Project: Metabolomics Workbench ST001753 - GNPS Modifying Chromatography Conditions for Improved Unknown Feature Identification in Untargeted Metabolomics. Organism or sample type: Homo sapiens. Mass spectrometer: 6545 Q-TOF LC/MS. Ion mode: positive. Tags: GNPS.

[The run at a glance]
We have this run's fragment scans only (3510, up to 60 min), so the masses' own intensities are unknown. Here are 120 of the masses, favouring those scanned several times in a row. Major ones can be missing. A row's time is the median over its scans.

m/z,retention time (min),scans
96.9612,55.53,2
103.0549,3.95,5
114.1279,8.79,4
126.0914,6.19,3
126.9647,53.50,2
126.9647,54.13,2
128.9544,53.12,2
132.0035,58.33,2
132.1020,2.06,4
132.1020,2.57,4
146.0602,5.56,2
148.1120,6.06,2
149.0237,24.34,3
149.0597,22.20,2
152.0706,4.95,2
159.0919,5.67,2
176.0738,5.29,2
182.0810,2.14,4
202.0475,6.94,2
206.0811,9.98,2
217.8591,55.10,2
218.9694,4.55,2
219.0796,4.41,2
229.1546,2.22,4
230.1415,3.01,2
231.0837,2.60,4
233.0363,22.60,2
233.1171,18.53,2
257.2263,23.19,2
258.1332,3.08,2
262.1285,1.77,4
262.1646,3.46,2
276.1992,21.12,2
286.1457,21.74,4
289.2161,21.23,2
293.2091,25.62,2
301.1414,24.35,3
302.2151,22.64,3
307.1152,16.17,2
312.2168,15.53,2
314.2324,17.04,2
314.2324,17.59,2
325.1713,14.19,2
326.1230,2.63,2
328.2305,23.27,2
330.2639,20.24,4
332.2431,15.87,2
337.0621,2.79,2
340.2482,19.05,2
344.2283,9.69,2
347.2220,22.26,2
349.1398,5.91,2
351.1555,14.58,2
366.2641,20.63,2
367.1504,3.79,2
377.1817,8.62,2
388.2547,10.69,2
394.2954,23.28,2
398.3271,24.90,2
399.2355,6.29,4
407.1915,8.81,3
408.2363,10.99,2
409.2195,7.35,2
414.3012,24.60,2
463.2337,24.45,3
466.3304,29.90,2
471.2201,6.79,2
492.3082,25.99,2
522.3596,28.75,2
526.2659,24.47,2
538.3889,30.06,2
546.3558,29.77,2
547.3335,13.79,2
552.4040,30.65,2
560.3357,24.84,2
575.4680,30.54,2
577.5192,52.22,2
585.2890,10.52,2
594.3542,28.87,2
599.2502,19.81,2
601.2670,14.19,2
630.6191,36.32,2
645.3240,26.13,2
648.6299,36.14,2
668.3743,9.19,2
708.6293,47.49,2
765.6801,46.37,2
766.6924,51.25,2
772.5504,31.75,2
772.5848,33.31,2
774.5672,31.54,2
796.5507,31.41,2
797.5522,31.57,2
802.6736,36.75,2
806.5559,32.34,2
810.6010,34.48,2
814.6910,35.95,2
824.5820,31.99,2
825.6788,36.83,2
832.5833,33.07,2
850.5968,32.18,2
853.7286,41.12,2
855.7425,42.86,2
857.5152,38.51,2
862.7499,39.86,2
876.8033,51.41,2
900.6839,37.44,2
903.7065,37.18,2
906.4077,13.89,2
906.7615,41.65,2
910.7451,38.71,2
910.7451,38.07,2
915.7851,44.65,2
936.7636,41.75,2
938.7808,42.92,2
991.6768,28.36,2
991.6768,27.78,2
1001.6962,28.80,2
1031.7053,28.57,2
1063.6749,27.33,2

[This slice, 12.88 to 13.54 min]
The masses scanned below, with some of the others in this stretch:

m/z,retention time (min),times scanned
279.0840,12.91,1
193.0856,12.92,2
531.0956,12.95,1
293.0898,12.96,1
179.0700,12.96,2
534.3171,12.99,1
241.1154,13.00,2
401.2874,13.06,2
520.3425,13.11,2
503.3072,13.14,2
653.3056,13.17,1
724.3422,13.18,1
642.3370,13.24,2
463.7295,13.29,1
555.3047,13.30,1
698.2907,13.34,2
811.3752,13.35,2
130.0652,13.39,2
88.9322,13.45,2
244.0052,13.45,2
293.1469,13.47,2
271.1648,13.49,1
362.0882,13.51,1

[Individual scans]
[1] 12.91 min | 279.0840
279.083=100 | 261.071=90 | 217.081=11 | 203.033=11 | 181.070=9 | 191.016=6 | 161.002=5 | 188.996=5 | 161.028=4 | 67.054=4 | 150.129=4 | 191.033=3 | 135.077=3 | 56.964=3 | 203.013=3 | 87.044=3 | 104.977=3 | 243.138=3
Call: Ion formula probably C12H16NaO6+. (p = 0.80).
Annotated peaks: 67.054 C5H7+; 181.070 C6H13O6+ (loss of C6H3Na); 261.071 C12H14NaO5+ (loss of H2O); 279.083 C12H16NaO6+ precursor

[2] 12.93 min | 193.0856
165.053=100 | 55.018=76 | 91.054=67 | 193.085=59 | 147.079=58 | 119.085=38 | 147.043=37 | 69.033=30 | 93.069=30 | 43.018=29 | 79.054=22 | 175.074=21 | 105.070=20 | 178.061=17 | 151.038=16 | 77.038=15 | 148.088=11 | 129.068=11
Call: Ion formula C11H13O3+; adduct and structure open. (p = 0.99).
Annotated peaks: 43.018 C2H3O+; 55.018 C3H3O+; 69.033 C4H5O+; 77.038 C6H5+; 79.054 C6H7+; 91.054 C7H7+; 93.069 C7H9+; 105.070 C8H9+ (loss of C3H4O3); 119.085 C9H11+ (loss of C2H2O3); 147.043 C9H7O2+ (loss of C2H6O); 147.079 C10H11O+ (loss of CH2O2); 148.088 C10H12O+•; 151.038 C8H7O3+ (loss of C3H6); 165.053 C9H9O3+ (loss of C2H4); 175.074 C11H11O2+ (loss of H2O); 178.061 C10H10O3+•; 193.085 C11H13O3+ precursor

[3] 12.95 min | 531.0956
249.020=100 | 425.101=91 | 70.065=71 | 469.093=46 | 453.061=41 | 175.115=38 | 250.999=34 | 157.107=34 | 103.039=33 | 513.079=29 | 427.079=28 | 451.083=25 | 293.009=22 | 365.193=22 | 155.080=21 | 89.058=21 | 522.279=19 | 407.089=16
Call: By mass alone: 103.039 C4H7O3+, 70.065 C4H8N+. Commonly read as 70.065 (proline immonium), though other structures fit. Formula: undetermined. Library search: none.

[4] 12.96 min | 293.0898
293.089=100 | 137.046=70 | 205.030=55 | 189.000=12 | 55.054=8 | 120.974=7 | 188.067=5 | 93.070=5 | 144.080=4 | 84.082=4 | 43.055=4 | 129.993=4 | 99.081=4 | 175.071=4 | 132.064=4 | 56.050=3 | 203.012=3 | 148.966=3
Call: By mass alone: 144.080 C10H10N+, 132.064 C5H10NO3+, 99.081 C6H11O+, 93.070 C7H9+, 55.054 C4H7+. Formula: undetermined. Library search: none.

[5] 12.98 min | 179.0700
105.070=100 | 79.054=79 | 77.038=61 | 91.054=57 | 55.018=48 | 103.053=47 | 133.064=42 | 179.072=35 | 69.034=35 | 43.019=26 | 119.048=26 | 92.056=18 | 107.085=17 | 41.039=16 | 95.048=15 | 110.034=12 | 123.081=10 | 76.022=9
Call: Ion formula C10H11O3+; adduct and structure open. (p = 1.00).
Annotated peaks: 41.039 C3H5+; 43.019 C2H3O+; 55.018 C3H3O+; 69.034 C4H5O+; 77.038 C6H5+; 79.054 C6H7+; 91.054 C7H7+ (loss of C3H4O3); 95.048 C6H7O+ (loss of C4H4O2); 103.053 C8H7+ (loss of C2H4O3); 105.070 C8H9+ (loss of C2H2O3); 107.085 C8H11+ (loss of C2O3); 123.081 C8H11O+ (loss of C2O2); 133.064 C9H9O+ (loss of CH2O2); 179.072 C10H11O3+ precursor

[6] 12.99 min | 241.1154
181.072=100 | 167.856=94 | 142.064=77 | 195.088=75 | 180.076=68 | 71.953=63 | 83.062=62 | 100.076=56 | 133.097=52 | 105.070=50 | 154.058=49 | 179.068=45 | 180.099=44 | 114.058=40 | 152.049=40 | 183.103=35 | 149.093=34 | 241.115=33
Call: By mass alone: 133.097 C5H13N2O2+, 100.076 C5H10NO+. Formula: undetermined. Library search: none.

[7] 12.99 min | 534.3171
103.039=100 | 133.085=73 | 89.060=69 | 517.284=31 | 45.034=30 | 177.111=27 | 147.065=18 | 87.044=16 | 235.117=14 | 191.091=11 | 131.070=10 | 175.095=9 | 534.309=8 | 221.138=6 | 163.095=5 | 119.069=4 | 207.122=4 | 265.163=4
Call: By mass alone: 103.039 C4H7O3+, 89.060 C4H9O2+, 87.044 C4H7O2+, 45.034 C2H5O+. Commonly read as 89.060 (polyethylene glycol unit), though other structures fit. Ranked ion formulas (unconfirmed): C26H49NO8P+ 0.24; C28H44N3O7+ 0.10. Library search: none.

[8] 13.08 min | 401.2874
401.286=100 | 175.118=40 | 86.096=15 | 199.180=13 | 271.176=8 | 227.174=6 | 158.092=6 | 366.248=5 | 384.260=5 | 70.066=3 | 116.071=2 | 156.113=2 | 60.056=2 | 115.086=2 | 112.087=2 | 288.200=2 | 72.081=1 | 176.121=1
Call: isoleucylleucylarginine, CCC(C)C(N)C(=O)NC(CC(C)C)C(=O)NC(CCCN=C(N)N)C(=O)O or a close isomer (C18H36N6O4, [M+H]+). (p = 0.96). Class: Polypeptides.
Annotated peaks: 70.066 C4H8N+; 86.096 C5H12N+; 112.087 C5H10N3+; 115.086 C5H11N2O+; 116.071 C5H10NO2+; 156.113 C7H14N3O+; 158.092 C6H12N3O2+; 175.118 C6H15N4O2+; 199.180 C11H23N2O+; 227.174 C12H23N2O2+; 271.176 C12H23N4O3+; 366.248 C18H32N5O3+ (loss of H2O + NH3); 384.260 C18H34N5O4+ (loss of NH3); 401.286 C18H37N6O4+ precursor

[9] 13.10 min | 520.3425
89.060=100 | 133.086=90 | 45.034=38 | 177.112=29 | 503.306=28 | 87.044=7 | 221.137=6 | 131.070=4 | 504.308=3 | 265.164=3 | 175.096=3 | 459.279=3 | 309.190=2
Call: By mass alone: 89.060 C4H9O2+, 87.044 C4H7O2+, 45.034 C2H5O+. Commonly read as 89.060 (polyethylene glycol unit), though other structures fit. Formula: undetermined. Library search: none.

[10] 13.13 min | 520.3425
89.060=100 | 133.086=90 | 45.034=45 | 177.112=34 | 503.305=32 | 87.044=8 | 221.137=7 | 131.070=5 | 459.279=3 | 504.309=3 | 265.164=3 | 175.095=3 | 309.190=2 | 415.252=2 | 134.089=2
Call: By mass alone: 89.060 C4H9O2+, 87.044 C4H7O2+, 45.034 C2H5O+. Commonly read as 89.060 (polyethylene glycol unit), though other structures fit. Formula: undetermined. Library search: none.

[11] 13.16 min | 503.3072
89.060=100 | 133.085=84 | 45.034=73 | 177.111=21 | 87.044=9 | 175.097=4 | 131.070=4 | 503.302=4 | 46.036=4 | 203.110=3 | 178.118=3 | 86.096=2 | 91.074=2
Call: [M+H]+ of C22H46O12. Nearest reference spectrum undecaethylene glycol, OCCOCCOCCOCCOCCOCCOCCOCCOCCOCCOCCO; the fit is partial, so an isomer is as likely. Belongs to Organic oxygen compounds > Organooxygen compounds.
Annotated peaks: 87.044 C4H7O2+; 89.060 C4H9O2+; 131.070 C6H11O3+; 133.085 C6H13O3+; 175.097 C8H15O4+; 177.111 C8H17O4+; 503.302 C22H47O12+ precursor

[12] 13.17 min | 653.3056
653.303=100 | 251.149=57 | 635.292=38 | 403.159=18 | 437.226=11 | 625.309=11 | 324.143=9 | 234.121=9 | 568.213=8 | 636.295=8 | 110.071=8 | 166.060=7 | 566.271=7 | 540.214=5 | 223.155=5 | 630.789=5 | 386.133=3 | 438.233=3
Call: Likely formula C31H40N8O8 ([M+H]+, ion C31H41N8O8+). (p = 0.98). Class: Carboxylic acids and derivatives.
Annotated peaks: 110.071 C5H8N3+; 166.060 C7H8N3O2+; 223.155 C11H19N4O+; 386.133 C19H20N3O6+; 438.233 C20H32N5O6+; 566.271 C28H36N7O6+ (loss of C3H5NO2); 568.213 C26H30N7O8+ (loss of C5H11N); 625.309 C30H41N8O7+ (loss of CO); 635.292 C31H39N8O7+ (loss of H2O); 653.303 C31H41N8O8+ precursor
Chance of each structure for C31H40N8O8 [M+H]+: CCC(C)C1NC(=O)C(Cc2cnc[nH]2)NC(=O)C(Cc2c[nH]c3ccccc23)NC(=O)C(CCC(=O)O)NC(=O)C(CO)NC1=O (in silico) 11%; CC(C)CC1NC(=O)C(Cc2cnc[nH]2)NC(=O)C(Cc2c[nH]c3ccccc23)NC(=O)C(CCC(=O)O)NC(=O)C(CO)NC1=O (in silico) 5%; none of these 84%

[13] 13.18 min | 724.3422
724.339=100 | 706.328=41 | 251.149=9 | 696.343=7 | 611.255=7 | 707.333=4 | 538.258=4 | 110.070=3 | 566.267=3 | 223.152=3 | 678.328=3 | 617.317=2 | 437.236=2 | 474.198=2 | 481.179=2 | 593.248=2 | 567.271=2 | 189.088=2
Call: Likely formula C34H45N9O9 ([M+H]+, ion C34H46N9O9+). (p = 0.91). Class: Carboxylic acids and derivatives.
Annotated peaks: 110.070 C5H8N3+; 481.179 C18H25N8O8+; 538.258 C23H36N7O8+; 566.267 C23H36N9O8+; 611.255 C28H35N8O8+; 696.343 C33H46N9O8+ (loss of CO); 706.328 C34H44N9O8+ (loss of H2O); 724.339 C34H46N9O9+ precursor
Chance of each structure for C34H45N9O9 [M+H]+: CCC(C)C1NC(=O)C(Cc2cnc[nH]2)NC(=O)C(Cc2c[nH]c3ccccc23)NC(=O)C(CCC(=O)O)NC(=O)C(CO)NC(=O)C(C)NC1=O (in silico) 6%; CC(C)CC1NC(=O)C(C)NC(=O)C(CO)NC(=O)C(CCC(=O)O)NC(=O)C(Cc2c[nH]c3ccccc23)NC(=O)C(Cc2cnc[nH]2)NC1=O (in silico) 4%; none of these 90%

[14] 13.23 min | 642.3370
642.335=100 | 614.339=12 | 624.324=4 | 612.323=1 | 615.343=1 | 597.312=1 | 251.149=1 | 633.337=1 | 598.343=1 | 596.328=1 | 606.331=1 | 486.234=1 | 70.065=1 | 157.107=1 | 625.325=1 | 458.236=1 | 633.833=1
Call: Formula only (level 4): C36H41F2N7O2, [M+H]+.
Annotated peaks: 70.065 C4H8N+; 251.149 C12H19N4O2+; 596.328 C35H40F2N7+ (loss of CH2O2); 597.312 C35H39F2N6O+ (loss of CH3NO); 598.343 C35H42F2N7+ (loss of CO2); 606.331 C36H41FN7O+ (loss of HFO); 612.323 C35H40F2N7O+ (loss of CH2O); 614.339 C35H42F2N7O+ (loss of CO); 624.324 C36H40F2N7O+ (loss of H2O); 642.335 C36H42F2N7O2+ precursor

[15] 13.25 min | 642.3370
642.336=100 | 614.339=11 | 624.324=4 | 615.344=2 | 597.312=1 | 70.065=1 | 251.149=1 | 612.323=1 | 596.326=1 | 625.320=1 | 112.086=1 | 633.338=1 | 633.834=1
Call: Losses from the precursor: H2O to 624.324, CO to 614.339, CH2O to 612.323, CH3NO to 597.312. By mass alone: 112.086 C5H10N3+, 70.065 C4H8N+. Formula: undetermined. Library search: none.

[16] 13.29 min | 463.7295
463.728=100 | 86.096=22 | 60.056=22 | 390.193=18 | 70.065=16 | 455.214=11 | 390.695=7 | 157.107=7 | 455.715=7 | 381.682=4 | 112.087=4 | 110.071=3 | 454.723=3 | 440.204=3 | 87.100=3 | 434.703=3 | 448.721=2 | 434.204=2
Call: By mass alone: 157.107 C6H13N4O+, 86.096 C5H12N+, 70.065 C4H8N+. Commonly read as 86.096 (leucine or isoleucine immonium), 70.065 (proline immonium), though other structures fit. Formula: undetermined. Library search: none.

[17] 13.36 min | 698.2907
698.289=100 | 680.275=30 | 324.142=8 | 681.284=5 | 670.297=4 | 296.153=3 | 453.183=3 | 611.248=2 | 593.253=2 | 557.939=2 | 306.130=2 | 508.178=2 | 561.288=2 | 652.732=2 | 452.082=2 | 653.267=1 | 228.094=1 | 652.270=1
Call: Likely formula C31H39N9O10 ([M+H]+, ion C31H40N9O10+). (p = 0.88). Class: Carboxylic acids and derivatives.
Annotated peaks: 452.082 C20H14N5O8+; 593.253 C26H37N6O10+; 611.248 C29H35N6O9+ (loss of C2H5N3O); 653.267 C30H37N8O9+ (loss of CH3NO); 670.297 C30H40N9O9+ (loss of CO); 680.275 C31H38N9O9+ (loss of H2O); 681.284 C31H39N9O9+•; 698.289 C31H40N9O10+ precursor
Chance of each structure for C31H39N9O10 [M+H]+: CC1NC(=O)C(CO)NC(=O)C(Cc2cnc[nH]2)NC(=O)C(Cc2c[nH]c3ccccc23)NC(=O)C(CCC(=O)O)NC(=O)C(CO)NC1=O (in silico) 5%; CC1NC(=O)C(CO)NC(=O)C(CCC(=O)O)NC(=O)C(Cc2c[nH]c3ccccc23)NC(=O)C(Cc2cnc[nH]2)NC(=O)C(CO)NC1=O (in silico) 5%; none of these 90%

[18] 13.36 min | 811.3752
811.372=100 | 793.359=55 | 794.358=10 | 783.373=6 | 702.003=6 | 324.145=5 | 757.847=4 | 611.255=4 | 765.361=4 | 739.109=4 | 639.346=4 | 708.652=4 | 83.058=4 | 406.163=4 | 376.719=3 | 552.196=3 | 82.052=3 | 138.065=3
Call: Ion formula probably C40H52N8NaO9+. (p = 0.54).
Annotated peaks: 83.058 C2H8N2Na+; 138.065 C6H8N3O+; 783.373 C39H52N8NaO8+ (loss of CO); 793.359 C40H50N8NaO8+ (loss of H2O); 811.372 C40H52N8NaO9+ precursor

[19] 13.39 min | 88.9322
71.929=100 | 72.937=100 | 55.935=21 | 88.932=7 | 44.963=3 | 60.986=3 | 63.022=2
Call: Likely inorganic or metal-containing ion. (p = 0.80)

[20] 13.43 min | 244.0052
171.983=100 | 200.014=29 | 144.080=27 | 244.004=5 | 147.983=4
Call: Losses from the precursor: CO2 to 200.014. Formula: undetermined. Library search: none.

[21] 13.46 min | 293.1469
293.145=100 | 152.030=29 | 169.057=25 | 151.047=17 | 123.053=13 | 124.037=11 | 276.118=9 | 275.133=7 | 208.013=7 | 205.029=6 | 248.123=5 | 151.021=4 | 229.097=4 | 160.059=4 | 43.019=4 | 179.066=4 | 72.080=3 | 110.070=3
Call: A weak lead: FA 8:1 amide of glutamine, C13H22N2O4, [M+Na]+. (p = 0.70).
Annotated peaks: 72.080 C4H10N+; 123.053 C4H8N2NaO+; 124.037 C4H7NNaO2+; 151.047 C5H8N2NaO2+; 152.030 C5H7NNaO3+; 160.059 C6H10NO4+; 169.057 C5H10N2NaO3+; 276.118 C13H19NNaO4+ (loss of NH3); 293.145 C13H22N2NaO4+ precursor

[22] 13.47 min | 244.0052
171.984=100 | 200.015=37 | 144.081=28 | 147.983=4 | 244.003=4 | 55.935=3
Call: Losses from the precursor: CO2 to 200.015. Formula: undetermined. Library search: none.

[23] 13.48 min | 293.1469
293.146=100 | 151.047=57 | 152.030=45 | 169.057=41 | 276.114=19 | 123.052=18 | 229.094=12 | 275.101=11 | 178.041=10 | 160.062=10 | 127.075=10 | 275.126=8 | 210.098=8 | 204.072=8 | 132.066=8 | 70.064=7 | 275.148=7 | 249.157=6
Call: Likely formula C13H22N2O4 ([M+Na]+, ion C13H22N2NaO4+). (p = 0.76). Class: Carboxylic acids and derivatives.
Annotated peaks: 70.064 C4H8N+; 123.052 C4H8N2NaO+; 127.075 C7H11O2+; 132.066 C5H10NO3+; 151.047 C5H8N2NaO2+; 160.062 C9H8N2O+•; 169.057 C5H10N2NaO3+; 249.157 C12H22N2NaO2+ (loss of CO2); 293.146 C13H22N2NaO4+ precursor

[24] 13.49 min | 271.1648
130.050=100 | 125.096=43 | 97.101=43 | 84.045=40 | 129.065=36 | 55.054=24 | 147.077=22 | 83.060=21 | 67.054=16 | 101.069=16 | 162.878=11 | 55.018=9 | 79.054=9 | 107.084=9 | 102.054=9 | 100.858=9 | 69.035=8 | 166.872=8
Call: Appears at about the same time as scan 21, and together they fit one molecule, C13H22N2O4, as [M+Na]+ there and [M+H]+ here. A weak lead: FA 8:1 amide of glutamine, C13H22N2O4, [M+H]+. (p = 0.68).
Annotated peaks: 55.018 C3H3O+; 55.054 C4H7+; 67.054 C5H7+; 79.054 C6H7+; 83.060 C4H7N2+; 84.045 C4H6NO+; 97.101 C7H13+; 102.054 C4H8NO2+; 125.096 C8H13O+; 129.065 C5H9N2O2+; 130.050 C5H8NO3+; 147.077 C5H11N2O3+

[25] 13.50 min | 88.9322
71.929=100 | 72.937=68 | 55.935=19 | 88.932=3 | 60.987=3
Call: Likely inorganic or metal-containing ion. (p = 0.80)

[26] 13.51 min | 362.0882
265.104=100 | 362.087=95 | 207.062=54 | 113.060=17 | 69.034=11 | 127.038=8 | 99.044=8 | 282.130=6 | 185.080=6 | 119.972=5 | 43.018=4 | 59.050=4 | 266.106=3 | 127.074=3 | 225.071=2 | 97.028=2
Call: topiramate, C12H21NO8S, [M+Na]+, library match (level 2). SMILES CC1(C)OC2COC3(COS(N)(=O)=O)OC(C)(C)OC3C2O1 No standard was run, so an isomer is possible. Class: Organoheterocyclic compounds / Dioxolopyrans.
Annotated peaks: 59.050 C3H7O+; 69.034 C4H5O+; 97.028 C5H5O2+; 99.044 C5H7O2+; 113.060 C6H9O2+; 127.038 C6H7O3+; 127.074 C7H11O2+; 185.080 C9H13O4+; 207.062 C9H12NaO4+; 265.104 C12H18NaO5+ (loss of H3NO3S); 282.130 C12H21NNaO5+ (loss of SO3); 362.087 C12H21NNaO8S+ precursor

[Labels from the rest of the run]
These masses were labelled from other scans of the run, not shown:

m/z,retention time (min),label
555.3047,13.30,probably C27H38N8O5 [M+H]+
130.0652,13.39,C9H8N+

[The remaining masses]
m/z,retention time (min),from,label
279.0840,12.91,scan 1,tentatively C12H16NaO6+
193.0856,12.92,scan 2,C11H13O3+
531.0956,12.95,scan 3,unknown
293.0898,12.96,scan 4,unknown
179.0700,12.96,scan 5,C10H11O3+
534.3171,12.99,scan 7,unknown
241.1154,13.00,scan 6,unknown
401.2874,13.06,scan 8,"isoleucylleucylarginine or an isomer, C18H36N6O4 [M+H]+"
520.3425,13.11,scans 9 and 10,unknown
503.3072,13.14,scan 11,"tentatively undecaethylene glycol or an isomer, C22H46O12 [M+H]+, usually a lab contaminant"
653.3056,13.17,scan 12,probably C31H40N8O8 [M+H]+
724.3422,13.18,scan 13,probably C34H45N9O9 [M+H]+
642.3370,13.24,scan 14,probably C36H41F2N7O2 [M+H]+
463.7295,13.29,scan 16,unknown
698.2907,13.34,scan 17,probably C31H39N9O10 [M+H]+
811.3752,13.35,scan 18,tentatively C40H52N8NaO9+
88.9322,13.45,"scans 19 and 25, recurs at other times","probably an inorganic or metal-containing ion (perhaps background, or a peak's tail)"
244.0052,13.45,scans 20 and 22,unknown
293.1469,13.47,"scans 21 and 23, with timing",probably [M+Na]+ of the molecule that gives 271.1648 (tentatively FA 8:1 amide of glutamine)
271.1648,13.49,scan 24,"tentatively FA 8:1 amide of glutamine, C13H22N2O4 [M+H]+"
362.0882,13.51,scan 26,"putatively topiramate or an isomer, C12H21NO8S [M+Na]+"

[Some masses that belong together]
- At 13.49 min, 2 masses probably come from one molecule, tentatively FA 8:1 amide of glutamine (C13H22N2O4): 271.1648 [M+H]+ and 293.1469 [M+Na]+.